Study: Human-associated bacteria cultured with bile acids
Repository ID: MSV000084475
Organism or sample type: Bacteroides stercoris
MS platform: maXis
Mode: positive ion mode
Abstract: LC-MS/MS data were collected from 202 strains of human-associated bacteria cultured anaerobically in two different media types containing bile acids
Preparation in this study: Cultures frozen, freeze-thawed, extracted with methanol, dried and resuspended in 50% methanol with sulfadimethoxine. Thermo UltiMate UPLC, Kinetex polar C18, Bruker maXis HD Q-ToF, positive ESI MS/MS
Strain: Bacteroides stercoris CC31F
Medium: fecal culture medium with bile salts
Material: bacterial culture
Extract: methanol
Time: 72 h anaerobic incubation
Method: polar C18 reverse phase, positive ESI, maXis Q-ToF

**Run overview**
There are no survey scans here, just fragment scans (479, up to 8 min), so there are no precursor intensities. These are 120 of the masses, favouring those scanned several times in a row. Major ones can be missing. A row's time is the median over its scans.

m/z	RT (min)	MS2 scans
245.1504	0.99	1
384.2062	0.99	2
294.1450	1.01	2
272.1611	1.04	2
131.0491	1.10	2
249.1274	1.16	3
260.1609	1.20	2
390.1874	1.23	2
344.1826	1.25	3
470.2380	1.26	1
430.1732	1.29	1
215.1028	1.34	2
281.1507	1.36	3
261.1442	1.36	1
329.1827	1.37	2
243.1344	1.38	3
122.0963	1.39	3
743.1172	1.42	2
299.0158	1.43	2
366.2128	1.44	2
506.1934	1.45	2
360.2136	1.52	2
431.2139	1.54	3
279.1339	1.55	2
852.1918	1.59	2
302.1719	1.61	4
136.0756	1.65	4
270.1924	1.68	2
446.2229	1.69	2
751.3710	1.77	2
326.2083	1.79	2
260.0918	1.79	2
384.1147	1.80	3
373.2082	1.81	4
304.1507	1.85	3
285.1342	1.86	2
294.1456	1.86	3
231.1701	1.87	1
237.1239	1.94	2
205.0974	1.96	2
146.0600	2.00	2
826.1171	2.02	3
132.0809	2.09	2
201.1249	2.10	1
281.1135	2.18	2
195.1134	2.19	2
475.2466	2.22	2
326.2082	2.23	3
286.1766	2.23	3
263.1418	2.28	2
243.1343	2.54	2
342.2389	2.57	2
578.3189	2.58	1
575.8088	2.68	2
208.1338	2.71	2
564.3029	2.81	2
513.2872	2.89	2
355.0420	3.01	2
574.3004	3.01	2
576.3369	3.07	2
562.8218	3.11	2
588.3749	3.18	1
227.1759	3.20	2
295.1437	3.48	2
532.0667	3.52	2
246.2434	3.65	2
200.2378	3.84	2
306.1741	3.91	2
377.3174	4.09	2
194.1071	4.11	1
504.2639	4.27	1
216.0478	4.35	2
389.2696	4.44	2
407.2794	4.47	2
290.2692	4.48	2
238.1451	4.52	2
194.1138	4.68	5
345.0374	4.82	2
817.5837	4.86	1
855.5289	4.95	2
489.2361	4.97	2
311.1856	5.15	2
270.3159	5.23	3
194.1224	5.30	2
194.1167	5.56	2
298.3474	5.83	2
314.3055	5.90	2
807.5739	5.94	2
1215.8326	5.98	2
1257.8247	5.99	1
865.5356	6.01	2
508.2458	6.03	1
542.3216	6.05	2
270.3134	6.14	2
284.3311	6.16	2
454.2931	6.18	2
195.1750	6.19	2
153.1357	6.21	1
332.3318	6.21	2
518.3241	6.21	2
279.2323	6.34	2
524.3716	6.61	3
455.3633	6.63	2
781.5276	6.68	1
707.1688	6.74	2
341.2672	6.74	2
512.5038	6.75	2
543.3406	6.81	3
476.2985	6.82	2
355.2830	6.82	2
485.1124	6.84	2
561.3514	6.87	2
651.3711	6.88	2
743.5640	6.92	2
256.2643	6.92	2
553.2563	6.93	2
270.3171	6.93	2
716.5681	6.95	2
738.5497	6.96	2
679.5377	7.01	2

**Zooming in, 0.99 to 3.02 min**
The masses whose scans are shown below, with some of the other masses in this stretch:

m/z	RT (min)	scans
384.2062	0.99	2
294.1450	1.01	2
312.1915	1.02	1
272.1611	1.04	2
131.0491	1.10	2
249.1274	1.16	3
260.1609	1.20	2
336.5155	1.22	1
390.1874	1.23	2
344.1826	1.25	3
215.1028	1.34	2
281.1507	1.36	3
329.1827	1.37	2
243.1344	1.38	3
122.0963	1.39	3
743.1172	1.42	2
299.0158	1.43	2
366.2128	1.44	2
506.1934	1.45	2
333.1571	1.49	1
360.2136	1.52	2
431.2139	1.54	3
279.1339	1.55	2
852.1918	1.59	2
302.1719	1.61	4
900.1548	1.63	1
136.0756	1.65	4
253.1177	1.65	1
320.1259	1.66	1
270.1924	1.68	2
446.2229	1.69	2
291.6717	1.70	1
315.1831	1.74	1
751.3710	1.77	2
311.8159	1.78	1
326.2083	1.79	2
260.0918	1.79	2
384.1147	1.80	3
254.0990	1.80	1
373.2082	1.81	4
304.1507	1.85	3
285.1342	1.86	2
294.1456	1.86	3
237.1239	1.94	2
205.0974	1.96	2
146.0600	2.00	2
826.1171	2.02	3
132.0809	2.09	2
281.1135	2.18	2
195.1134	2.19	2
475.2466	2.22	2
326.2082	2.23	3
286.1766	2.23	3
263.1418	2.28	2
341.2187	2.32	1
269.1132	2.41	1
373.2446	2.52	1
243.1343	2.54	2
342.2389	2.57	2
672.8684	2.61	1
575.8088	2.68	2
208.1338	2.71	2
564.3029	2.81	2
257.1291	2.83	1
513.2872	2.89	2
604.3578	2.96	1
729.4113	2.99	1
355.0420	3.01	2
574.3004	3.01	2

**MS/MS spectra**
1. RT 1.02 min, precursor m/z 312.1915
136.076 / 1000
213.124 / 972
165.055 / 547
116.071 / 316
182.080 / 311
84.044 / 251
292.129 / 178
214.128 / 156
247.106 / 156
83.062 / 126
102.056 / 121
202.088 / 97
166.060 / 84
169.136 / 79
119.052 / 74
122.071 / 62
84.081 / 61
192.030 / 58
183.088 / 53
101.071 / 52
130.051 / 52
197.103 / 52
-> Ion formula probably C15H26N3O4+. Class: Carboxylic acids and derivatives.
Peak formulas, by exact mass: m/z 84.044 C4H6NO+; m/z 84.081 C5H10N+; m/z 101.071 C4H9N2O+; m/z 116.071 C5H10NO2+ loss of C10H16N2O2; m/z 122.071 C6H8N3+ loss of C9H18O4; m/z 130.051 C5H8NO3+ loss of C10H18N2O; m/z 136.076 C8H10NO+ loss of C7H16N2O3; m/z 165.055 C9H9O3+ loss of C6H17N3O; m/z 213.124 C10H17N2O3+ loss of C5H9NO
Ranked candidates for C15H22N2O4 [M+NH4]+: H-Leu-Tyr-OH, CC(C)CC(N)C(=O)NC(Cc1ccc(O)cc1)C(=O)O (0.10); none of these (0.90)

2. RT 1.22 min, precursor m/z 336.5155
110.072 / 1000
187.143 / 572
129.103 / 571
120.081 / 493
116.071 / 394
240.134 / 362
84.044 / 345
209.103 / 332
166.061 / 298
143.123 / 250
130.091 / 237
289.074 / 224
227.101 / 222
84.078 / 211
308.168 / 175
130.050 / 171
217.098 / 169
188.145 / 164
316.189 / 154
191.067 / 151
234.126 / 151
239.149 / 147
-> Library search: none. No formula scored well. Small ions: 130.050 C5H8NO3+, 129.103 C6H13N2O+, 120.081 C8H10N+, 116.071 C5H10NO2+, 84.044 C4H6NO+.

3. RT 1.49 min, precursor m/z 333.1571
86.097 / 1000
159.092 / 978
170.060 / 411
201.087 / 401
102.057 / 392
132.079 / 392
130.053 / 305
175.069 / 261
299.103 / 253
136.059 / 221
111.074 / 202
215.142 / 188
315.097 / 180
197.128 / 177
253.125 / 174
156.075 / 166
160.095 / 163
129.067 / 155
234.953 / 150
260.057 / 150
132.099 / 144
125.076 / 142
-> Ion formula probably C16H21N4O4+. A better scan would help confirm this.

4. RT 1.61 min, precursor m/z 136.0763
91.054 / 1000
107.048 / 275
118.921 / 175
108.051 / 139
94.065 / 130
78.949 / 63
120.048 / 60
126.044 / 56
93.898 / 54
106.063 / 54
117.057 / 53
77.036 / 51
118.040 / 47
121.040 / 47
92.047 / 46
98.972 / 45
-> Ion formula C8H10NO+; adduct and structure open. A better scan would help confirm this.
Peak formulas, by exact mass: m/z 91.054 C7H7+ loss of CH3NO; m/z 94.065 C6H8N+ loss of C2H2O

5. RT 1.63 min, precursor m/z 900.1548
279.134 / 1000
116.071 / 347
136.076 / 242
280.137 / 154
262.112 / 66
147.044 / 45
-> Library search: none. No formula scored well. Small ions: 136.076 C8H10NO+, 116.071 C5H10NO2+.

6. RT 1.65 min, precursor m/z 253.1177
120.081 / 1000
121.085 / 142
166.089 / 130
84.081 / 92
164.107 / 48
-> Tentatively Ser-phe, NC(CO)C(=O)NC(Cc1ccccc1)C(=O)O or a related isomer (C12H16N2O4, [M+H]+).
Peak formulas, by exact mass: m/z 84.081 C5H10N+ loss of C7H7NO4; m/z 120.081 C8H10N+ loss of C4H7NO4; m/z 164.107 C10H14NO+ loss of C2H3NO3

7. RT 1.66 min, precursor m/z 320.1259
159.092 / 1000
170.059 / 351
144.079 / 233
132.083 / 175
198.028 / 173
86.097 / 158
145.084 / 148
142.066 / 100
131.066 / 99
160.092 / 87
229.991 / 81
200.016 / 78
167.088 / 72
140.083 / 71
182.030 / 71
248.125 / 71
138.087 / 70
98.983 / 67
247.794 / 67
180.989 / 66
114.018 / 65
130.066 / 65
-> Tentatively Tryptophyl-Aspartate, NC(Cc1c[nH]c2ccccc12)C(=O)NC(CC(=O)O)C(=O)O or a related isomer (C15H17N3O5, [M+H]+).
Peak formulas, by exact mass: m/z 86.097 C5H12N+; m/z 114.018 C4H4NO3+; m/z 138.087 C3H12N3O3+ loss of C12H6O2; m/z 142.066 C10H8N+ loss of C5H10N2O5; m/z 159.092 C10H11N2+ loss of C5H7NO5; m/z 198.028 C7H6N2O5+•

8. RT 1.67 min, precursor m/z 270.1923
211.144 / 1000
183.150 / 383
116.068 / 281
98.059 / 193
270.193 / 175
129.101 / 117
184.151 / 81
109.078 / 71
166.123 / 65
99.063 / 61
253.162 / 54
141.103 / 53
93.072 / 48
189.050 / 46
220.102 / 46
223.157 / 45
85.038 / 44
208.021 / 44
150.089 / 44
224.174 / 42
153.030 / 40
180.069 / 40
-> Ion C12H24N5O2+, likely [M+H]+ of C12H23N5O2; structure open. Class: Carboxylic acids and derivatives.
Peak formulas, by exact mass: m/z 98.059 C5H8NO+ loss of C7H16N4O; m/z 129.101 C6H13N2O+ loss of C6H11N3O; m/z 141.103 C7H13N2O+ loss of C5H11N3O; m/z 166.123 C10H16NO+ loss of C2H8N4O; m/z 211.144 C11H19N2O2+ loss of CH5N3; m/z 270.193 C12H24N5O2+ (precursor)
Ranked candidates for C12H23N5O2 [M+H]+: cyclo(L-Leu-Arg), CC(C)CC1NC(=O)C(CCCNC(=N)N)NC1=O (0.39); CCC(C)C1NC(=O)C(CCCNC(=N)N)NC1=O (in silico) (0.06); none of these (0.55)

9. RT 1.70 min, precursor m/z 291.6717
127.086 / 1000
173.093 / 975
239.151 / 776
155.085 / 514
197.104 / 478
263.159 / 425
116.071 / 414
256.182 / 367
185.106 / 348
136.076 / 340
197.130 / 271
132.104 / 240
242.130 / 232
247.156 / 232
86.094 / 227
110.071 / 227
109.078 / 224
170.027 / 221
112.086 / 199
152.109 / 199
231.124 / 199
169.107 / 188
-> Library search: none. No formula scored well.

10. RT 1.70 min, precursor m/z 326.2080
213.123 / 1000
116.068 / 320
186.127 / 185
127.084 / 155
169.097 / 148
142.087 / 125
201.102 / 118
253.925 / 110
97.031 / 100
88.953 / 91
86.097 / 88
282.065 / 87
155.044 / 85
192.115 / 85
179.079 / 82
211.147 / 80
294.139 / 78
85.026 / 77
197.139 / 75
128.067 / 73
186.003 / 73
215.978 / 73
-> Ion C16H28N3O4+, likely [M+H]+ of C16H27N3O4; structure open.
Peak formulas, by exact mass: m/z 86.097 C5H12N+; m/z 142.087 C7H12NO2+ loss of C9H16N2O2; m/z 169.097 C8H13N2O2+ loss of C8H15NO2; m/z 186.127 C13H16N+; m/z 213.123 C10H17N2O3+ loss of C6H11NO
Ranked candidates for C16H27N3O4 [M+H]+: Ile-Pro-Pro, CCC(C)C(N)C(=O)N1CCCC1C(=O)N1CCCC1C(=O)O (0.33); Leu-Pro-Pro, CC(C)CC(N)C(=O)N1CCCC1C(=O)N1CCCC1C(=O)O (0.25); none of these (0.42)

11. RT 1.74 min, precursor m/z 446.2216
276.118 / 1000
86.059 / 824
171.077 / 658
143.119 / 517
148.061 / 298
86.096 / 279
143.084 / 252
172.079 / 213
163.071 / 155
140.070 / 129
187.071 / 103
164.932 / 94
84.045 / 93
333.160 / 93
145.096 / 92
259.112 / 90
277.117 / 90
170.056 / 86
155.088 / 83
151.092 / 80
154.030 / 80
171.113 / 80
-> Ion C18H32N5O8+, likely [M+H]+ of C18H31N5O8; structure open.
Peak formulas, by exact mass: m/z 84.045 C4H6NO+; m/z 86.096 C5H12N+; m/z 140.070 C7H10NO2+; m/z 145.096 C6H13N2O2+; m/z 148.061 C5H10NO4+; m/z 163.071 C5H11N2O4+; m/z 170.056 C6H8N3O3+; m/z 171.077 C7H11N2O3+; m/z 171.113 C8H15N2O2+; m/z 187.071 C7H11N2O4+; m/z 276.118 C10H18N3O6+ loss of C8H14N2O2

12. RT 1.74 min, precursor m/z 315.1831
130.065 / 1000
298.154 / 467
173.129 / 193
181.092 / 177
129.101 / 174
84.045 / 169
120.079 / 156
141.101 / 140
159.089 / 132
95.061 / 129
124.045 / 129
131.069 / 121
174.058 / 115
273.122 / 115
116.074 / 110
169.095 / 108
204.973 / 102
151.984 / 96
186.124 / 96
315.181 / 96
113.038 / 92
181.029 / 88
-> Ion C17H23N4O2+, likely [M+H]+ of C17H22N4O2; structure open. A better scan would help confirm this.
Peak formulas, by exact mass: m/z 84.045 C4H6NO+; m/z 95.061 C5H7N2+; m/z 113.038 C9H5+; m/z 129.101 C6H13N2O+ loss of C11H10N2O; m/z 130.065 C9H8N+ loss of C8H15N3O2; m/z 141.101 C7H13N2O+ loss of C10H10N2O; m/z 173.129 C8H17N2O2+ loss of C9H6N2; m/z 186.124 C8H16N3O2+ loss of C9H7N; m/z 298.154 C17H20N3O2+ loss of NH3; m/z 315.181 C17H23N4O2+ (precursor)

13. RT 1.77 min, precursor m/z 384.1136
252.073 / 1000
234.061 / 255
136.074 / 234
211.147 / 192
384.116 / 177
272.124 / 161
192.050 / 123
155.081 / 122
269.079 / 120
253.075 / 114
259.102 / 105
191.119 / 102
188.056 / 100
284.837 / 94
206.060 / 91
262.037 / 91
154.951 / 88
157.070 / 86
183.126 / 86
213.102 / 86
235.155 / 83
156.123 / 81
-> Tentatively S-N6-succinyladenosine, O=C(O)CC(Nc1ncnc2c1ncn2C1OC(CO)C(O)C1O)C(=O)O or a related isomer (C14H17N5O8, [M+H]+).
Peak formulas, by exact mass: m/z 155.081 C7H11N2O2+; m/z 156.123 C6H14N5+; m/z 191.119 C11H15N2O+ loss of C3H3N3O7; m/z 192.050 C6H10NO6+ loss of C8H8N4O2; m/z 213.102 C13H13N2O+ loss of CH5N3O7; m/z 252.073 C9H10N5O4+ loss of C5H8O4; m/z 259.102 C9H15N4O5+ loss of C5H3NO3; m/z 272.124 C11H18N3O5+ loss of C3N2O3; m/z 384.116 C14H18N5O8+ (precursor)
Ranked candidates for C14H17N5O8 [M+H]+: S-N6-succinyladenosine, O=C(O)CC(Nc1ncnc2c1ncn2C1OC(CO)C(O)C1O)C(=O)O (0.45); Nc1nc2c(c(=O)[nH]1)n(CC=CC(=O)O)c(=O)n2C1OC(CO)C(O)C1O (0.04); none of these (0.51)

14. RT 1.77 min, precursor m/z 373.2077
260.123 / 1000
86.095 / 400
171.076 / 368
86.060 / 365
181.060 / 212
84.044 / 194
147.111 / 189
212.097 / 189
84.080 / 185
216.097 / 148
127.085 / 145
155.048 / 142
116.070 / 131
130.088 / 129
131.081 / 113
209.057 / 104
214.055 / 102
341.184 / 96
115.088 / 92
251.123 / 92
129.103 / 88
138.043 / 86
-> Ion formula probably C16H29N4O6+.
Peak formulas, by exact mass: m/z 84.044 C4H6NO+; m/z 84.080 C5H10N+; m/z 86.060 C4H8NO+; m/z 116.070 C5H10NO2+; m/z 129.103 C6H13N2O+; m/z 131.081 C5H11N2O2+; m/z 155.048 C9H5N3+•; m/z 171.076 C7H11N2O3+; m/z 181.060 C8H9N2O3+ loss of C8H20N2O3; m/z 216.097 C8H14N3O4+ loss of C8H15NO2; m/z 251.123 C9H19N2O6+ loss of C7H10N2; m/z 260.123 C10H18N3O5+ loss of C6H11NO
Ranked candidates for C16H28N4O6 [M+H]+: CC(C)CC(N)C(=O)N1CCCC1C(=O)NCC(=O)NC(CO)C(=O)O (0.09); CC(C)CC(N)C(=O)N1CC(O)CC1C(=O)NC(CCC(N)=O)C(=O)O (in silico) (0.04); CCC(C)C(N)C(=O)N1CCC(O)C1C(=O)NC(CCC(N)=O)C(=O)O (in silico) (0.03); none of these (0.84)

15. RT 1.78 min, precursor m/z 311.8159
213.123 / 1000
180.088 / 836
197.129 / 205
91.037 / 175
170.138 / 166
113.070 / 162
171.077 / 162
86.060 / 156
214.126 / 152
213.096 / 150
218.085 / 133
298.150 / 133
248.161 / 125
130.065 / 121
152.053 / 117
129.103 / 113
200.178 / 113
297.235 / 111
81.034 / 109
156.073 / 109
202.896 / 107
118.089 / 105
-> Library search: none. No formula scored well. Small ions: 86.060 C4H8NO+, 81.034 C5H5O+.

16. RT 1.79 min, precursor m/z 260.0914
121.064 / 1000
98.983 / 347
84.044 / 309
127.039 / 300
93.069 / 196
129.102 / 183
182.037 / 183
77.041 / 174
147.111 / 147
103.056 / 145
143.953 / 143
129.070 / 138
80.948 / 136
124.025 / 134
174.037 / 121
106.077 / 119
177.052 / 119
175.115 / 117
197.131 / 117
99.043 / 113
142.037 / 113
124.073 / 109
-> Ion formula probably C14H14NO4+. Much of the strong signal is not assigned to this ion.

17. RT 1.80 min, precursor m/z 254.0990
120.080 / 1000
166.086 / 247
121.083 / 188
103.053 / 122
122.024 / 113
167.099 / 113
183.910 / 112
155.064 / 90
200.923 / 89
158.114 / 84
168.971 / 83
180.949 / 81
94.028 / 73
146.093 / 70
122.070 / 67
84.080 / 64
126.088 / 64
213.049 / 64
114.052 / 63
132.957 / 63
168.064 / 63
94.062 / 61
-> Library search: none. No formula scored well.

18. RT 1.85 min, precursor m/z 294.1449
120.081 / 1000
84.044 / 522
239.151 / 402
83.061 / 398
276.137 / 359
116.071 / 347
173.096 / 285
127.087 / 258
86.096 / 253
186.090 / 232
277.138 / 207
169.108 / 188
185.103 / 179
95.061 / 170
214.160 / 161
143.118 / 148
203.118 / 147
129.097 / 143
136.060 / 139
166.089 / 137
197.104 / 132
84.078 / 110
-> Ion C14H20N3O4+, likely [M+H]+ of C14H19N3O4; structure open.
Peak formulas, by exact mass: m/z 83.061 C4H7N2+; m/z 84.044 C4H6NO+; m/z 86.096 C5H12N+; m/z 95.061 C5H7N2+ loss of C9H13NO4; m/z 116.071 C5H10NO2+ loss of C9H10N2O2; m/z 120.081 C8H10N+ loss of C6H10N2O4; m/z 127.087 C6H11N2O+ loss of C8H9NO3; m/z 136.060 C4H10NO4+ loss of C10H10N2; m/z 143.118 C7H15N2O+ loss of C7H5NO3; m/z 173.096 C12H13O+ loss of C2H7N3O3; m/z 197.104 C10H15NO3+•; m/z 203.118 C12H15N2O+ loss of C2H5NO3
Ranked candidates for C14H19N3O4 [M+H]+: Gln-Phe, NC(=O)CCC(N)C(=O)NC(Cc1ccccc1)C(=O)O (0.14); none of these (0.86)

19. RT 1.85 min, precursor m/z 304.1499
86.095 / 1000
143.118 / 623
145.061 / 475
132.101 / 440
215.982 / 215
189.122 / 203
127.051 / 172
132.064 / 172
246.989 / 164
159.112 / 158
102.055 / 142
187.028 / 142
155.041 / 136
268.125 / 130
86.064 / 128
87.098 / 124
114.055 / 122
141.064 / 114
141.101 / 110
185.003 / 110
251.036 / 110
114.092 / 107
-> Ion formula probably C12H22N3O6+.
Peak formulas, by exact mass: m/z 86.095 C5H12N+; m/z 102.055 C4H8NO2+; m/z 114.055 C5H8NO2+ loss of C7H14N2O4; m/z 127.051 C5H7N2O2+ loss of C7H15NO4; m/z 132.101 C6H14NO2+ loss of C6H8N2O4; m/z 143.118 C7H15N2O+ loss of C5H7NO5; m/z 145.061 C5H9N2O3+ loss of C7H13NO3; m/z 189.122 C8H17N2O3+ loss of C4H5NO3
Ranked candidates for C12H21N3O6 [M+H]+: Gly-Asp-Leu, CC(C)CC(NC(=O)C(CC(=O)O)NC(=O)CN)C(=O)O (0.15); Asp-Gly-Leu, CC(C)CC(NC(=O)CNC(=O)C(N)CC(=O)O)C(=O)O (0.09); Asp-Gly-Ile, CCC(C)C(NC(=O)CNC(=O)C(N)CC(=O)O)C(=O)O (0.08); none of these (0.68)

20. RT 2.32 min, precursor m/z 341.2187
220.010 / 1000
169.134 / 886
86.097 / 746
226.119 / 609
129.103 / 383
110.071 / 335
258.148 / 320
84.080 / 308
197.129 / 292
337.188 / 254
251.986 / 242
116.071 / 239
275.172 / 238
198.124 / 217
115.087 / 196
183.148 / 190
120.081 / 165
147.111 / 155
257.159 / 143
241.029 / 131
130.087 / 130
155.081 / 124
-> Ion C16H29N4O4+, likely [M+H]+ of C16H28N4O4; structure open.
Peak formulas, by exact mass: m/z 84.080 C5H10N+; m/z 86.097 C5H12N+; m/z 110.071 C5H8N3+; m/z 115.087 C5H11N2O+; m/z 116.071 C5H10NO2+; m/z 120.081 C8H10N+; m/z 129.103 C6H13N2O+; m/z 130.087 C6H12NO2+; m/z 155.081 C7H11N2O2+ loss of C9H18N2O2; m/z 169.134 C9H17N2O+ loss of C7H12N2O3; m/z 197.129 C10H17N2O2+ loss of C6H12N2O2; m/z 198.124 C9H16N3O2+ loss of C7H13NO2; m/z 226.119 C10H16N3O3+ loss of C6H13NO; m/z 257.159 C11H21N4O3+ loss of C5H8O; m/z 275.172 C11H23N4O4+ loss of C5H6

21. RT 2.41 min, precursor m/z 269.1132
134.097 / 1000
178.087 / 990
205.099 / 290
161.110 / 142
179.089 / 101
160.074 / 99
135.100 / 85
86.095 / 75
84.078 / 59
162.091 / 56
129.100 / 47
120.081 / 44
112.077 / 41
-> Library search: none. Tentative formulas, best first: C12H17N2O5+ 0.34. Small ions: 134.097 C9H12N+, 86.095 C5H12N+.

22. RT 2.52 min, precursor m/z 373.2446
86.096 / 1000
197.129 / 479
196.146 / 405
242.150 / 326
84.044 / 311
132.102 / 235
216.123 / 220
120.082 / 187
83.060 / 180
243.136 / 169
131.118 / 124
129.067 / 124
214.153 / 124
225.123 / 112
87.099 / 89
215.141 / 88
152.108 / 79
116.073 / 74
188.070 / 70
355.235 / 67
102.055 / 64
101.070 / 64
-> Tentatively Gln-Leu-Ile, CCC(C)C(NC(=O)C(CC(C)C)NC(=O)C(N)CCC(N)=O)C(=O)O or a related isomer (C17H32N4O5, [M+H]+).
Peak formulas, by exact mass: m/z 83.060 C4H7N2+; m/z 84.044 C4H6NO+; m/z 86.096 C5H12N+; m/z 101.070 C4H9N2O+; m/z 102.055 C4H8NO2+; m/z 120.082 C8H10N+; m/z 129.067 C5H9N2O2+; m/z 131.118 C6H15N2O+; m/z 132.102 C6H14NO2+; m/z 152.108 C9H14NO+; m/z 188.070 C11H10NO2+; m/z 197.129 C10H17N2O2+ loss of C7H16N2O3; m/z 216.123 C10H18NO4+ loss of C7H15N3O; m/z 225.123 C11H17N2O3+ loss of C6H16N2O2; m/z 242.150 C11H20N3O3+ loss of C6H13NO2; m/z 243.136 C14H17N3O+•; m/z 355.235 C17H31N4O4+ loss of H2O

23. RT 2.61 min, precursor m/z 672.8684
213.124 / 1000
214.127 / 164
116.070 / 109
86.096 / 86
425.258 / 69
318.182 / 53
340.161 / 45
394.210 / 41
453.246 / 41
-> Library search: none. No formula scored well. Small ions: 116.070 C5H10NO2+, 86.096 C5H12N+.

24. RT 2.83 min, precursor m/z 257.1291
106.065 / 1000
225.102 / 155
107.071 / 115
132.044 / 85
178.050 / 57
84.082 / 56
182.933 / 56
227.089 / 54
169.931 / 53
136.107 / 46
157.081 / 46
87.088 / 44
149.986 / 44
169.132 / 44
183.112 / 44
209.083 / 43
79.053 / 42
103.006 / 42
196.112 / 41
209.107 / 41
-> Ion formula probably C15H17N2O2+.
Peak formulas, by exact mass: m/z 79.053 C6H7+ loss of C9H10N2O2; m/z 106.065 C7H8N+ loss of C8H9NO2; m/z 132.044 C8H6NO+ loss of C7H11NO; m/z 196.112 C14H14N+ loss of CH3NO2; m/z 209.107 C14H13N2+ loss of CH4O2; m/z 225.102 C14H13N2O+ loss of CH4O

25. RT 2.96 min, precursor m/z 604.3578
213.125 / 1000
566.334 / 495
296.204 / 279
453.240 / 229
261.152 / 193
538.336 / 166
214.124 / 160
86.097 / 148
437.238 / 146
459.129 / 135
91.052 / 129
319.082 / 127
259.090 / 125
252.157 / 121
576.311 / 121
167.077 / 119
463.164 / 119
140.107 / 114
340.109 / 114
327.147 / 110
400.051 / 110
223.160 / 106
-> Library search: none. No formula scored well. Small ions: 140.107 C8H14NO+, 86.097 C5H12N+.

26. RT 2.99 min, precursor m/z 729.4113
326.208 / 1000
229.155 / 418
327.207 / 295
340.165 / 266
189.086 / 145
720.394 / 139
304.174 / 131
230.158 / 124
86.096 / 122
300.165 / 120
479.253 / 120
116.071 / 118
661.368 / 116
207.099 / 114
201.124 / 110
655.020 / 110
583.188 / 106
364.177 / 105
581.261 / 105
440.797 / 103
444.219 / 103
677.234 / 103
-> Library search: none. No formula scored well. Small ions: 116.071 C5H10NO2+, 86.096 C5H12N+.

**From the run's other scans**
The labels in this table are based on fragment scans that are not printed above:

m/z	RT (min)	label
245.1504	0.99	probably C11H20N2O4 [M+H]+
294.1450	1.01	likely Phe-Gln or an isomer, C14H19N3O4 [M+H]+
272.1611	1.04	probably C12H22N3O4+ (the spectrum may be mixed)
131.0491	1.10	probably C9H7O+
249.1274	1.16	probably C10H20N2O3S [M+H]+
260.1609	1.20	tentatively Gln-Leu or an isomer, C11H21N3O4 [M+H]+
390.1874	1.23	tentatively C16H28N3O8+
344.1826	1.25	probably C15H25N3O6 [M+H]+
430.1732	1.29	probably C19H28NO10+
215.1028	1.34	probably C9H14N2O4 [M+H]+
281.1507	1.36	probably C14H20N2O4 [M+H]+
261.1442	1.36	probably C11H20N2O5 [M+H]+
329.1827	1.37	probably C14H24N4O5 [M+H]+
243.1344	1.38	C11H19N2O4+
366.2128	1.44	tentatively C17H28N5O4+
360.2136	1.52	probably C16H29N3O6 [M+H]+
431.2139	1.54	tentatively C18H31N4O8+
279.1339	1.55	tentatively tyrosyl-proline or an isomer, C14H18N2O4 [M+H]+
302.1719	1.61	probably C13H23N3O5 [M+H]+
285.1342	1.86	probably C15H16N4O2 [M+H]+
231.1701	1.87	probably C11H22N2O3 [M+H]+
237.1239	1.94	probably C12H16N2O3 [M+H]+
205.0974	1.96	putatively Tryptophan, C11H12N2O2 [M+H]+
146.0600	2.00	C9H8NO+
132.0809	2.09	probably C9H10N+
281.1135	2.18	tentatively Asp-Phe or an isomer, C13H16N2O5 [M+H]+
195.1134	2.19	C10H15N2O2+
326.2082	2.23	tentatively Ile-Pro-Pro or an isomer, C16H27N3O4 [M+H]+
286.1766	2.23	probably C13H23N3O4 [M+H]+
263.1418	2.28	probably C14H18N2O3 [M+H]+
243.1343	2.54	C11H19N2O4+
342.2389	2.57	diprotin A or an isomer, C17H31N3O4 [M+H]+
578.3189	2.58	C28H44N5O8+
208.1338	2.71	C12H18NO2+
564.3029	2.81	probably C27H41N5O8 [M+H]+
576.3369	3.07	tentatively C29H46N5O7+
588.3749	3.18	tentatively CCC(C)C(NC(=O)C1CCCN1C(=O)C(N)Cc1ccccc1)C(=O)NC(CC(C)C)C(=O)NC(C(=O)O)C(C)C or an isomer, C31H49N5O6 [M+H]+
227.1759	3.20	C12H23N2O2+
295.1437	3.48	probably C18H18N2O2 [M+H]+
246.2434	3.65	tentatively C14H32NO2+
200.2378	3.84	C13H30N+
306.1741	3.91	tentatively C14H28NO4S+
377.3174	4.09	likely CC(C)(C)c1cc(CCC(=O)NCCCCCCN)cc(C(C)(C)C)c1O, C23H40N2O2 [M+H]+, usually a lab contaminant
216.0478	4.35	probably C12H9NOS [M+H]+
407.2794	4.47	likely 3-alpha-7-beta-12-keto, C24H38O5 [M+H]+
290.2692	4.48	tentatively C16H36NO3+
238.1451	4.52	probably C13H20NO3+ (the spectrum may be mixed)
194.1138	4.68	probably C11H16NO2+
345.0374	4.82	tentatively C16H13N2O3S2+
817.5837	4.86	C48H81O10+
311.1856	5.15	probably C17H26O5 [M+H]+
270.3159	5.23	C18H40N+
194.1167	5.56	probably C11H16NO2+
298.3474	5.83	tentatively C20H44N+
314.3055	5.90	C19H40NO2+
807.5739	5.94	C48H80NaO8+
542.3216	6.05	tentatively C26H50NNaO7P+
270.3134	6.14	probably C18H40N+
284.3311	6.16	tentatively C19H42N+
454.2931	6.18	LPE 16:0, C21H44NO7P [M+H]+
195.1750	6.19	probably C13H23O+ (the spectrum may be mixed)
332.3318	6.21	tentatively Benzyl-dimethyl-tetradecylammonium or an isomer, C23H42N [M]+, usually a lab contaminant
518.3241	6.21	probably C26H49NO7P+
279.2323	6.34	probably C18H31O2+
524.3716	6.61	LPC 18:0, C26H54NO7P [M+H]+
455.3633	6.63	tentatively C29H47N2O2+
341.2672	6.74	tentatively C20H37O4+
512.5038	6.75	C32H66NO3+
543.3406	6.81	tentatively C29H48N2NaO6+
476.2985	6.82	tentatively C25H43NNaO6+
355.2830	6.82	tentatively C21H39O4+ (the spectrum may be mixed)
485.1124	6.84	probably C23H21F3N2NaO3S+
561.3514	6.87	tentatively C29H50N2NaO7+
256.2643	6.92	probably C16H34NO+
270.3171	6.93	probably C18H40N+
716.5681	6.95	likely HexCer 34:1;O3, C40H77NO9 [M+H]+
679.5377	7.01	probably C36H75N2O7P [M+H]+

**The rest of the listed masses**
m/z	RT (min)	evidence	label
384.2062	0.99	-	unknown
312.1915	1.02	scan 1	tentatively C15H26N3O4+
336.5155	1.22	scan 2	unknown
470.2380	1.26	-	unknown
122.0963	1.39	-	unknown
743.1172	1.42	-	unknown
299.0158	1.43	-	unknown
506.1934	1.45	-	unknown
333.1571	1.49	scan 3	tentatively C16H21N4O4+
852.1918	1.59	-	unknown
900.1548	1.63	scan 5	unknown
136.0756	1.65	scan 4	probably C8H10NO+
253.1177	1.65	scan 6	tentatively Ser-phe or an isomer, C12H16N2O4 [M+H]+
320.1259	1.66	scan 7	tentatively Tryptophyl-Aspartate or an isomer, C15H17N3O5 [M+H]+
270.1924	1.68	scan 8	probably C12H23N5O2 [M+H]+
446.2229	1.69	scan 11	probably C18H31N5O8 [M+H]+
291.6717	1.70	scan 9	unknown
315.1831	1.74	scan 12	probably C17H22N4O2 [M+H]+
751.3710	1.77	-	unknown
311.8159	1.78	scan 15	unknown
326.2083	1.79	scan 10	probably C16H27N3O4 [M+H]+
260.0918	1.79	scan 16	tentatively C14H14NO4+ (the spectrum may be mixed)
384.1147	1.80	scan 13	tentatively S-N6-succinyladenosine or an isomer, C14H17N5O8 [M+H]+
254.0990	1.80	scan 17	unknown
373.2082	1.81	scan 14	tentatively C16H29N4O6+
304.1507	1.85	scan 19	tentatively C12H22N3O6+
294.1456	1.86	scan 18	probably C14H19N3O4 [M+H]+
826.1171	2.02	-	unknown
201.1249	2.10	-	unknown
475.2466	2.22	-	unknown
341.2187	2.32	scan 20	probably C16H28N4O4 [M+H]+
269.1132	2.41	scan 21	unknown
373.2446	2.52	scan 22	tentatively Gln-Leu-Ile or an isomer, C17H32N4O5 [M+H]+
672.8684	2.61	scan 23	unknown
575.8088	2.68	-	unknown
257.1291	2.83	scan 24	tentatively C15H17N2O2+
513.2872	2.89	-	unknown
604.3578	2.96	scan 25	unknown
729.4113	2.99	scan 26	unknown
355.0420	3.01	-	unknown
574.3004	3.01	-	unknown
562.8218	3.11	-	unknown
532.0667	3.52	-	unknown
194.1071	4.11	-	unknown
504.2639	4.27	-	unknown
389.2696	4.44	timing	probably [M+H-H2O]+ of the molecule that gives 407.2794 (likely 3-alpha-7-beta-12-keto)
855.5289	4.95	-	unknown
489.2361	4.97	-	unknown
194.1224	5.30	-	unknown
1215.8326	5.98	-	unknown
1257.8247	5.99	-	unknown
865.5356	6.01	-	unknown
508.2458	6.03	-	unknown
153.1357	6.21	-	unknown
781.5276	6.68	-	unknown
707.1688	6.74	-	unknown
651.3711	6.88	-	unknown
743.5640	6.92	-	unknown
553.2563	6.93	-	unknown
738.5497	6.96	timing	probably [M+Na]+ of the molecule that gives 716.5681 (likely HexCer 34:1;O3)

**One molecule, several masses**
- At 4.47 min, 2 masses probably come from one molecule, likely 3-alpha-7-beta-12-keto (C24H38O5): 407.2794 [M+H]+ and 389.2696 [M+H-H2O]+.
- At 6.95 min, 2 masses probably come from one molecule, likely HexCer 34:1;O3 (C40H77NO9): 716.5681 [M+H]+ and 738.5497 [M+Na]+.